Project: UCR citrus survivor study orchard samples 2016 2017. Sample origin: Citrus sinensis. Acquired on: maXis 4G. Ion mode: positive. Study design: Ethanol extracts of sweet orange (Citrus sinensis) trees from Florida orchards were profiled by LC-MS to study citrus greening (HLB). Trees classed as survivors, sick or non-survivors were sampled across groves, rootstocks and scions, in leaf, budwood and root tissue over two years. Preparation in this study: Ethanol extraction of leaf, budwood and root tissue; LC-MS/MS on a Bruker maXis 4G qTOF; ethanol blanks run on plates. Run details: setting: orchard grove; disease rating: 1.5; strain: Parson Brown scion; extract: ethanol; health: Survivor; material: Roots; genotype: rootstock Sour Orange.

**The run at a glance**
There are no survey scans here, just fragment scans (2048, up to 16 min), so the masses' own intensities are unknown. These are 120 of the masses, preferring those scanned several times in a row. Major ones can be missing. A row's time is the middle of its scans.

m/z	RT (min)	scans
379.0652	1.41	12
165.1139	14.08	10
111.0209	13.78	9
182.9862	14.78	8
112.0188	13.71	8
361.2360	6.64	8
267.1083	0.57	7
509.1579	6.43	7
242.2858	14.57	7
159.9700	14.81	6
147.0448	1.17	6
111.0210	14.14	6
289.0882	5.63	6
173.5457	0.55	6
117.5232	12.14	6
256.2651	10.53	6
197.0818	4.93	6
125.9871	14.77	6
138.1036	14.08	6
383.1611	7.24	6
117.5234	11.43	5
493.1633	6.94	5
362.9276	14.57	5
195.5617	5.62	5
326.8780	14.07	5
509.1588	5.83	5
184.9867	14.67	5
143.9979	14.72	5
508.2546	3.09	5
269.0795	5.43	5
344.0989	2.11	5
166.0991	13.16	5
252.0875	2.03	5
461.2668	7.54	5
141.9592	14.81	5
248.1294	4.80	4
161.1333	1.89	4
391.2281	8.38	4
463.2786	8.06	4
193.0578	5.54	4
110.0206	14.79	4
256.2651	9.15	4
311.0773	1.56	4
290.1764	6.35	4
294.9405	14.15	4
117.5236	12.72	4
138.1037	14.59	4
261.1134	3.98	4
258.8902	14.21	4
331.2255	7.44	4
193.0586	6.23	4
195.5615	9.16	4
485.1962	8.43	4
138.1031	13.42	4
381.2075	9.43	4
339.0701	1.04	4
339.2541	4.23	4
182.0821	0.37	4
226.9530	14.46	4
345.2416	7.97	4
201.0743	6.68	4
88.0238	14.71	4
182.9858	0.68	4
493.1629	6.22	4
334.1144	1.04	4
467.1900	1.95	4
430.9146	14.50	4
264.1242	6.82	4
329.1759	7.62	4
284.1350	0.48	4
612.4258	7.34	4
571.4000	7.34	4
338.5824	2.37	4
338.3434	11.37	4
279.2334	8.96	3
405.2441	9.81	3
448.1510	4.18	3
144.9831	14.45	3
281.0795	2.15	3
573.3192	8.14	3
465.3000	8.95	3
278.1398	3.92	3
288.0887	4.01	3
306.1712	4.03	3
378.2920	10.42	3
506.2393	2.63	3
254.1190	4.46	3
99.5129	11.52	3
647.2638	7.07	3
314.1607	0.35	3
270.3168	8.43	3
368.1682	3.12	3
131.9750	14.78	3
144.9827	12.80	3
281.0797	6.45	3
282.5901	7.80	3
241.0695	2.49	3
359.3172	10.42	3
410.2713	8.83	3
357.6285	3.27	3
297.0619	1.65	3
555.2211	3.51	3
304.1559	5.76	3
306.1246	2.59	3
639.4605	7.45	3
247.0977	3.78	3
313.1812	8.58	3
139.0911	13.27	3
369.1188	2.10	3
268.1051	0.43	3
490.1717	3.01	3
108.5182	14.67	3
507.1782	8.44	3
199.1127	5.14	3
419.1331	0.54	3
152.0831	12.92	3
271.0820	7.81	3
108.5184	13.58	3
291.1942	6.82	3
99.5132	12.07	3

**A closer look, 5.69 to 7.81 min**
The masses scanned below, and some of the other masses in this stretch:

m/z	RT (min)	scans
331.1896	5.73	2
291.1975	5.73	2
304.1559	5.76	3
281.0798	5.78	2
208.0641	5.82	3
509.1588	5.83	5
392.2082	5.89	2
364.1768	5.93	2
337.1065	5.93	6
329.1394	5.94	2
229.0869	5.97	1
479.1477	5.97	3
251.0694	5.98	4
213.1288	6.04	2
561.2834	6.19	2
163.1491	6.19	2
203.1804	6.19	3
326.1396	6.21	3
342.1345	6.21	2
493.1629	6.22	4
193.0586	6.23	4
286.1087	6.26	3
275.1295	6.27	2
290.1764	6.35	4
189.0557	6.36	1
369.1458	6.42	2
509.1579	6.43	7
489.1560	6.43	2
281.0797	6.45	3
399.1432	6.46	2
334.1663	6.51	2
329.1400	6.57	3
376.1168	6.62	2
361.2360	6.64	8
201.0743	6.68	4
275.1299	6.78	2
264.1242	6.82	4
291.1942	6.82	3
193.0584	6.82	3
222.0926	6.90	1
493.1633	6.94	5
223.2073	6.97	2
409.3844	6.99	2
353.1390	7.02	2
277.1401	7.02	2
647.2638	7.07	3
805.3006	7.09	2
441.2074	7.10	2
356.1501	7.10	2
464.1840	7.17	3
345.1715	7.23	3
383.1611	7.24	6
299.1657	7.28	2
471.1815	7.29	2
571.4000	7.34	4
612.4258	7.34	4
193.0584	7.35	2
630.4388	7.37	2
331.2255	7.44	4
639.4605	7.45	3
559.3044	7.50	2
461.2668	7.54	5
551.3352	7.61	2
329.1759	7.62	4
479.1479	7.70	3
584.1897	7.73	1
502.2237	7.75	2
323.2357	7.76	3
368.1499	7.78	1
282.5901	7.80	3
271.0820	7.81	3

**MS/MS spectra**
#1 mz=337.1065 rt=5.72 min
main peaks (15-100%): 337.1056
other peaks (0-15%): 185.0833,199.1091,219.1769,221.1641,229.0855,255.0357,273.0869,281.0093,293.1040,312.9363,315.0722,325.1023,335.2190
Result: Ion formula probably C18H18NaO5+. This ion alone may not settle the call.

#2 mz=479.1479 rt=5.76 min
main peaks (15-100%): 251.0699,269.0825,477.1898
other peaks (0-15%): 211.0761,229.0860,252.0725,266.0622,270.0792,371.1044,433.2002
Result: Ion formula C28H24NaO6+; adduct and structure open.
Peak assignments: 371.1044 C25H16NaO2+; 269.0825 C16H13O4+; 211.0761 C14H11O2+

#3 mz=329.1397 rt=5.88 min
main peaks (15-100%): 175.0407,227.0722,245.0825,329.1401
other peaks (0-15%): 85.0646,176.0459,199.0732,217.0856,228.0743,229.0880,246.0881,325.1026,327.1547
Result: Ion formula C19H21O5+; adduct and structure open. Class: Coumarins and derivatives.
Candidates for C19H22O6 [M+H-H2O]+, with the chance of each: 13% CC(C)CC(=O)OC1C(O)c2c(ccc3ccc(=O)oc23)OC1(C)C; 87% other
Peak assignments: 329.1401 C19H21O5+ (precursor); 245.0825 C14H13O4+ (loss of C5H8O); 229.0880 C14H13O3+; 227.0722 C14H11O3+; 217.0856 C13H13O3+; 175.0407 C10H7O3+; 85.0646 C5H9O+

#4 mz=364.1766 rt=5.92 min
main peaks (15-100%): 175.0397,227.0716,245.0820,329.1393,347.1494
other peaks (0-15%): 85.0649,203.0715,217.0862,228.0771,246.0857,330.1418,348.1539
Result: Tentatively CC(C)CC(=O)OC1C(O)c2c(ccc3ccc(=O)oc23)OC1(C)C or a related isomer (C19H22O6, [M+NH4]+). Class: Coumarins and derivatives.
Candidates for C19H22O6 [M+NH4]+, with the chance of each: 34% CC(C)CC(=O)OC1C(O)c2c(ccc3ccc(=O)oc23)OC1(C)C; 8% CC(C)CC(=O)OC1c2c(ccc3ccc(=O)oc23)OC(C)(C)C1O; 6% CCC(C)C(=O)OC1C(O)c2c(ccc3ccc(=O)oc23)OC1(C)C; 3% CCC(C)C(=O)OC1c2c(ccc3ccc(=O)oc23)OC(C)(C)C1O; 49% other
Peak assignments: 347.1494 C19H23O6+ (loss of NH3); 329.1393 C19H21O5+ (loss of H2O + NH3); 245.0820 C14H13O4+; 217.0862 C13H13O3+; 203.0715 C12H11O3+; 175.0397 C10H7O3+; 85.0649 C5H9O+

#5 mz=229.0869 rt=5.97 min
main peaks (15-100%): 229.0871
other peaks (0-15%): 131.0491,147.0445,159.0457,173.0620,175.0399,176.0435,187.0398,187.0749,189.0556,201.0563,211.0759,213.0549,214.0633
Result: Ion formula C14H13O3+; adduct and structure open.
Peak assignments: 229.0871 C14H13O3+ (precursor); 213.0549 C13H9O3+ (loss of CH4); 211.0759 C14H11O2+ (loss of H2O); 201.0563 C12H9O3+ (loss of C2H4); 189.0556 C11H9O3+ (loss of C3H4); 187.0749 C12H11O2+ (loss of C2H2O); 187.0398 C11H7O3+ (loss of C3H6); 175.0399 C10H7O3+ (loss of C4H6); 173.0620 C11H9O2+ (loss of C3H4O); 159.0457 C10H7O2+ (loss of C4H6O); 147.0445 C9H7O2+ (loss of C5H6O); 131.0491 C9H7O+ (loss of C5H6O2)

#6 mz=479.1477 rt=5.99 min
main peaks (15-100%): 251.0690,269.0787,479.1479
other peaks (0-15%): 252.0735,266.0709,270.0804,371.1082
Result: Ion formula C28H24NaO6+; adduct and structure open.
Peak assignments: 479.1479 C28H24NaO6+ (precursor); 269.0787 C14H14NaO4+; 251.0690 C14H12NaO3+

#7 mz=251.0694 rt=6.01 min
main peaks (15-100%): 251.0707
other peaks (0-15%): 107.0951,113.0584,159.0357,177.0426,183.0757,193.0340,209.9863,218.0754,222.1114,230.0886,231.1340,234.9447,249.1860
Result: Ion formula probably C14H12NaO3+. This ion alone may not settle the call.

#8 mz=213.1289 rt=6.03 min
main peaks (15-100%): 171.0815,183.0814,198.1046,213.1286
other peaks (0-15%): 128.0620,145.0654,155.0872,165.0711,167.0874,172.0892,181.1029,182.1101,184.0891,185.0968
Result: Ion formula C15H17O+; adduct and structure open.
Peak assignments: 213.1286 C15H17O+ (precursor); 185.0968 C13H13O+ (loss of C2H4); 183.0814 C13H11O+ (loss of C2H6); 181.1029 C14H13+ (loss of CH4O); 171.0815 C12H11O+ (loss of C3H6); 167.0874 C13H11+ (loss of C2H6O); 165.0711 C13H9+; 155.0872 C12H11+ (loss of C3H6O); 145.0654 C10H9O+ (loss of C5H8)

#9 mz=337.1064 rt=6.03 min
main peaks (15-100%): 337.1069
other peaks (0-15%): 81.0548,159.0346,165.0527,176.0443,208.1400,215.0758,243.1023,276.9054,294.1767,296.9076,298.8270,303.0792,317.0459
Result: Ion formula probably C18H18NaO5+. This ion alone may not settle the call.

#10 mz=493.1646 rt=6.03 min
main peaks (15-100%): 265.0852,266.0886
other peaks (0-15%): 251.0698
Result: Likely formula C29H26O6 ([M+Na]+, ion C29H26NaO6+).

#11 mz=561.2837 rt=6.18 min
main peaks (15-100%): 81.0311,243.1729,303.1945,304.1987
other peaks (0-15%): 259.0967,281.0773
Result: Ion formula probably C32H42NaO7+.
Peak assignments: 243.1729 C15H24NaO+; 81.0311 C3H6NaO+

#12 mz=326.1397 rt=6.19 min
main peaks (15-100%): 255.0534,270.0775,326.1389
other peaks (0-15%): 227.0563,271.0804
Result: Likely formula C19H19NO4 ([M+H]+, ion C19H20NO4+).
Candidates for C19H19NO4 [M+H]+, with the chance of each: 22% Junosine, CC(C)=CCc1c(O)cc2c(c1O)c(=O)c1cccc(O)c1n2C; 10% Buxifoliadine C, COc1cc2[nH]c3c(O)cccc3c(=O)c2c(O)c1CC=C(C)C; 6% Glycocitrine-I, CC(C)=CCc1c(O)cc(O)c2c(=O)c3cccc(O)c3n(C)c12; 62% other
Peak assignments: 326.1389 C19H20NO4+ (precursor); 270.0775 C15H12NO4+ (loss of C4H8)

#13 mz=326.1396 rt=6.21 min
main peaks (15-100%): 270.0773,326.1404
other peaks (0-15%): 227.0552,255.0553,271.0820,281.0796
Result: Ion formula probably C19H20NO4+. This scan alone may not settle the call.
Candidates for C19H19NO4 [M+H]+, with the chance of each: 10% Glycocitrine-I, CC(C)=CCc1c(O)cc(O)c2c(=O)c3cccc(O)c3n(C)c12; 9% Junosine, CC(C)=CCc1c(O)cc2c(c1O)c(=O)c1cccc(O)c1n2C; 8% Buxifoliadine C, COc1cc2[nH]c3c(O)cccc3c(=O)c2c(O)c1CC=C(C)C; 73% other
Peak assignments: 326.1404 C19H20NO4+ (precursor); 270.0773 C15H12NO4+ (loss of C4H8)

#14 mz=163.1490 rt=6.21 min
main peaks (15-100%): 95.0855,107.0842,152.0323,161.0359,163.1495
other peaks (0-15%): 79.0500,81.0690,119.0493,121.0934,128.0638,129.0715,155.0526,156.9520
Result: Ion formula C12H19+; adduct and structure open. This scan alone may not settle the call.

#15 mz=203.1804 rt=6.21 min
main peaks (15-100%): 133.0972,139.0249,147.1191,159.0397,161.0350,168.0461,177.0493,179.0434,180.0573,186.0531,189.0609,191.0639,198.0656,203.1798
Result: Ion formula C15H23+; adduct and structure open. This scan alone may not settle the call. Much of the strong signal is not assigned to this ion.

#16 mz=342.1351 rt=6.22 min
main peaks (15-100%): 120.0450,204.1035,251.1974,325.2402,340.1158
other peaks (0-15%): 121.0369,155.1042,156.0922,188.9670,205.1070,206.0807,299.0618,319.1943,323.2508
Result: Ion formula probably C19H20NO5+. This scan alone may not settle the call.
Peak assignments: 206.0807 C11H12NO3+; 204.1035 C12H14NO2+; 120.0450 C7H6NO+

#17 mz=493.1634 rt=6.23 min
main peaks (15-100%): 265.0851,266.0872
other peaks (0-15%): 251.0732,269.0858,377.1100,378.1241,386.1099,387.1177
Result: Likely formula C29H26O6 ([M+Na]+, ion C29H26NaO6+). This scan alone may not settle the call.
Peak assignments: 251.0732 C16H11O3+

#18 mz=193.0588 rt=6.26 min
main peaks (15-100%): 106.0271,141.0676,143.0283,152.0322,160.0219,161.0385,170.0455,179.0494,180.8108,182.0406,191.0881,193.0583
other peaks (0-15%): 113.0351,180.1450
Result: No confident match or formula.

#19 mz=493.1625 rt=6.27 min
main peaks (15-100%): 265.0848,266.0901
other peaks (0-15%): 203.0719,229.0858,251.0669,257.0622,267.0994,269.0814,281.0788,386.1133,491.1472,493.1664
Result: Likely formula C29H26O6 ([M+Na]+, ion C29H26NaO6+). This scan alone may not settle the call.
Peak assignments: 493.1664 C29H26NaO6+ (precursor); 281.0788 C15H14NaO4+; 267.0994 C15H16NaO3+; 265.0848 C15H14NaO3+; 203.0719 C12H11O3+

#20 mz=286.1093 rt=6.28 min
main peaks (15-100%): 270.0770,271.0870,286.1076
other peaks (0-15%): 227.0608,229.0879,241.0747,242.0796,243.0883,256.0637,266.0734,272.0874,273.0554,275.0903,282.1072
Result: Ion formula probably C16H16NO4+.
Peak assignments: 270.0770 C15H12NO4+ (loss of CH4); 256.0637 C14H10NO4+ (loss of C2H6); 229.0879 C14H13O3+ (loss of C2H3NO)

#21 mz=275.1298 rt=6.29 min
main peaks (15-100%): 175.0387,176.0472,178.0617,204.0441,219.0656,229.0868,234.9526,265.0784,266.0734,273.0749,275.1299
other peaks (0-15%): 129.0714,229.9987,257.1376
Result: Ion formula probably C16H19O4+.
Candidates for C16H18O4 [M+H]+, with the chance of each: 15% O-Methylcedrelopsin, COc1cc2ccc(=O)oc2c(CC=C(C)C)c1OC; 6% Coumurrayin, COc1cc(OC)c2ccc(=O)oc2c1CC=C(C)C; 79% other
Peak assignments: 275.1299 C16H19O4+ (precursor); 229.0868 C14H13O3+ (loss of C2H6O); 219.0656 C12H11O4+ (loss of C4H8); 175.0387 C10H7O3+; 129.0714 C10H9+

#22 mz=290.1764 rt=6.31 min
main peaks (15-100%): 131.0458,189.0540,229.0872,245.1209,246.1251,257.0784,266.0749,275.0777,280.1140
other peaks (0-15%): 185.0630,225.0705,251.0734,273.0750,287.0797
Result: Ion formula C17H24NO3+; adduct and structure open. This scan alone may not settle the call. Much of the strong signal is not assigned to this ion.

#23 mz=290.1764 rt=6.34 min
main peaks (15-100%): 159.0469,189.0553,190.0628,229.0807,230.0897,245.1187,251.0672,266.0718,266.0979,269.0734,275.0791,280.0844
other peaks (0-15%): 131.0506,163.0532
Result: Ion formula C17H24NO3+; adduct and structure open. This scan alone may not settle the call. Much of the strong signal is not assigned to this ion.

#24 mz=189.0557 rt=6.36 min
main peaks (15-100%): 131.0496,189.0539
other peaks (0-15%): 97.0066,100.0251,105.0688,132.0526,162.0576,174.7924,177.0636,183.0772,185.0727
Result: Ion formula probably C11H9O3+. This scan alone may not settle the call.
Peak assignments: 189.0539 C11H9O3+ (precursor); 131.0496 C9H7O+ (loss of C2H2O2)

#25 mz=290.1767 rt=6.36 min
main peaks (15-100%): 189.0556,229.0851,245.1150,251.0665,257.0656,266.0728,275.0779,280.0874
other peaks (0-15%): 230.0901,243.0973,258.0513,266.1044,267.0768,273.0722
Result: Ion formula probably C17H24NO3+. This scan alone may not settle the call. Much of the strong signal is not assigned to this ion.

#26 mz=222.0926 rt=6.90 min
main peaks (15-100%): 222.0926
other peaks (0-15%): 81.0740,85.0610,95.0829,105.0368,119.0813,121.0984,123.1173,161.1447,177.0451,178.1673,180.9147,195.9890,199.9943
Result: Mass differences fit C2H8NO4P to 81.0740.

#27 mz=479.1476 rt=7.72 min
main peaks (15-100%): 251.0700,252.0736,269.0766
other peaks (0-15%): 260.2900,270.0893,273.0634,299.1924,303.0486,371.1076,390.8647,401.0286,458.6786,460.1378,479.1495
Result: Ion formula C28H24NaO6+; adduct and structure open. This scan alone may not settle the call.

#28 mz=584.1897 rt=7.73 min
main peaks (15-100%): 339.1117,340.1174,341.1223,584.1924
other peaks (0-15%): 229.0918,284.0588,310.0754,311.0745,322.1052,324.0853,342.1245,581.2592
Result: Tentatively Cn1c2c(OC3c4c(ccc5ccc(=O)oc45)OC(C)(C)C3O)c(O)ccc2c(=O)c2c(O)cc3c(c21)C=CC(C)(C)O3 or a related isomer (C33H29NO9, [M+H]+).
Candidates for C33H29NO9 [M+H]+, with the chance of each: 41% Cn1c2c(OC3c4c(ccc5ccc(=O)oc45)OC(C)(C)C3O)c(O)ccc2c(=O)c2c(O)cc3c(c21)C=CC(C)(C)O3; 59% other
Peak assignments: 584.1924 C33H30NO9+ (precursor); 310.0754 C17H12NO5+; 284.0588 C15H10NO5+; 229.0918 C7H17O8+

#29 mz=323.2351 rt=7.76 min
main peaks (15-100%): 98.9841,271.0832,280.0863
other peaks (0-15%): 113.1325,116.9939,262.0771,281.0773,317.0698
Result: [M+H]+ of C16H35O4P; best candidate, uncertain: Bis(2-ethylhexyl) phosphate, CCCCC(CC)COP(=O)(O)OCC(CC)CCCC.
Candidates for C16H35O4P [M+H]+, with the chance of each: 60% Bis(2-ethylhexyl) phosphate, CCCCC(CC)COP(=O)(O)OCC(CC)CCCC; 40% other
Peak assignments: 113.1325 C8H17+; 98.9841 H4O4P+

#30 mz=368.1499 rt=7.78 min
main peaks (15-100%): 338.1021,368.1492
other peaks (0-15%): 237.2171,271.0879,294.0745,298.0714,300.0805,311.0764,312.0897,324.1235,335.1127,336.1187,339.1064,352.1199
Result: Likely formula C21H21NO5 ([M+H]+, ion C21H22NO5+).
Peak assignments: 368.1492 C21H22NO5+ (precursor); 352.1199 C20H18NO5+ (loss of CH4); 338.1021 C19H16NO5+ (loss of C2H6); 324.1235 C19H18NO4+ (loss of C2H4O); 312.0897 C17H14NO5+ (loss of C4H8); 298.0714 C16H12NO5+ (loss of C5H10)

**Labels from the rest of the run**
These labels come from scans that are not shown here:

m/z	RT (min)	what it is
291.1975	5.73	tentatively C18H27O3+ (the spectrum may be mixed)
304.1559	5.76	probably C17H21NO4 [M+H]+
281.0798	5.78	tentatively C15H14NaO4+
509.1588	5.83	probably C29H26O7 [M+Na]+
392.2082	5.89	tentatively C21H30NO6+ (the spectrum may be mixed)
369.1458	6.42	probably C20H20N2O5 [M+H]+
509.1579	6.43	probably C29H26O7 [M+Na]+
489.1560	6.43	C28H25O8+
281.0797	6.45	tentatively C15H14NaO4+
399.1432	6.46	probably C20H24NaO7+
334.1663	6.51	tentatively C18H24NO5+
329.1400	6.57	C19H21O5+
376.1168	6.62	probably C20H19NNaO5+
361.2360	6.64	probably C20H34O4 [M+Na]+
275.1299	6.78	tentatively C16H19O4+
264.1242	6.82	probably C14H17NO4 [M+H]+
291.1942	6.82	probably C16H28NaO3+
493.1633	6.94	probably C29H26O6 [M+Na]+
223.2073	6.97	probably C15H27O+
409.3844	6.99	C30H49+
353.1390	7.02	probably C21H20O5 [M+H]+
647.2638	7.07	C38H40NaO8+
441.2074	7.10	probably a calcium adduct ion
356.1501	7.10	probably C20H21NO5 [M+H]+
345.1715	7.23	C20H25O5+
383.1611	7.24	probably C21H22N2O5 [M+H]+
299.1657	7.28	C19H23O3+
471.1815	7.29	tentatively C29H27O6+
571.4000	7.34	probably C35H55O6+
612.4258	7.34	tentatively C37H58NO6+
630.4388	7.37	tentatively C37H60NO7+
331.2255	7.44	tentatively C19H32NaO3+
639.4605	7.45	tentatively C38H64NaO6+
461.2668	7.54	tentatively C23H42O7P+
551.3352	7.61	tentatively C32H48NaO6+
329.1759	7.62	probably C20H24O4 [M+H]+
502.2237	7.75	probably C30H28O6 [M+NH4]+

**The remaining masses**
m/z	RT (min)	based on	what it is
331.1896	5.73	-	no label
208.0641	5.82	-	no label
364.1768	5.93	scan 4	tentatively CC(C)CC(=O)OC1C(O)c2c(ccc3ccc(=O)oc23)OC1(C)C or an isomer, C19H22O6 [M+NH4]+
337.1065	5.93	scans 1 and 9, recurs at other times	tentatively C18H18NaO5+ (perhaps background, or a peak's tail)
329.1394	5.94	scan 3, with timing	probably [M+H-H2O]+ of the molecule that gives 364.1768 (C19H22O6)
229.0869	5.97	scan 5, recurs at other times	C14H13O3+ (perhaps background, or a peak's tail)
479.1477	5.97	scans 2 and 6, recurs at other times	C28H24NaO6+ (perhaps background, or a peak's tail)
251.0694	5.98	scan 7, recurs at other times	tentatively C14H12NaO3+ (perhaps background, or a peak's tail)
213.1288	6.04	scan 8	C15H17O+
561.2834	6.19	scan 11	tentatively C32H42NaO7+
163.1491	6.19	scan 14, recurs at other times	probably C12H19+ (perhaps background, or a peak's tail)
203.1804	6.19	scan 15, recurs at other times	probably C15H23+ (the spectrum may be mixed) (perhaps background, or a peak's tail)
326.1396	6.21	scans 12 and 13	probably C19H19NO4 [M+H]+
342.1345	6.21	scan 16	tentatively C19H20NO5+
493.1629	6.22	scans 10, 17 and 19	probably C29H26O6 [M+Na]+
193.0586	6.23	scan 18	no label
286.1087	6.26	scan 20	tentatively C16H16NO4+
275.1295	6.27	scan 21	tentatively C16H19O4+
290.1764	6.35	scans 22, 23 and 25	probably C17H24NO3+ (the spectrum may be mixed)
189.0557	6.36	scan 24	tentatively C11H9O3+
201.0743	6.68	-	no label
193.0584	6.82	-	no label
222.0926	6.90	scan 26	no label
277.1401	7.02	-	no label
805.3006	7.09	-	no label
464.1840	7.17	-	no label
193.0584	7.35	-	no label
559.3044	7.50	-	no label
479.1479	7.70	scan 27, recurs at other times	probably C28H24NaO6+ (perhaps background, or a peak's tail)
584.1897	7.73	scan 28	tentatively Cn1c2c(OC3c4c(ccc5ccc(=O)oc45)OC(C)(C)C3O)c(O)ccc2c(=O)c2c(O)cc3c(c21)C=CC(C)(C)O3 or an isomer, C33H29NO9 [M+H]+
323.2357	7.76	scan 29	tentatively Bis(2-ethylhexyl) phosphate, C16H35O4P [M+H]+, usually a lab contaminant
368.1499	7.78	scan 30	probably C21H21NO5 [M+H]+
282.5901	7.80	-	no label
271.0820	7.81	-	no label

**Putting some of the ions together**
- At 5.93 min, 2 masses probably come from one molecule, tentatively CC(C)CC(=O)OC1C(O)c2c(ccc3ccc(=O)oc23)OC1(C)C or an isomer (C19H22O6): 364.1768 [M+NH4]+ and 329.1394 [M+H-H2O]+.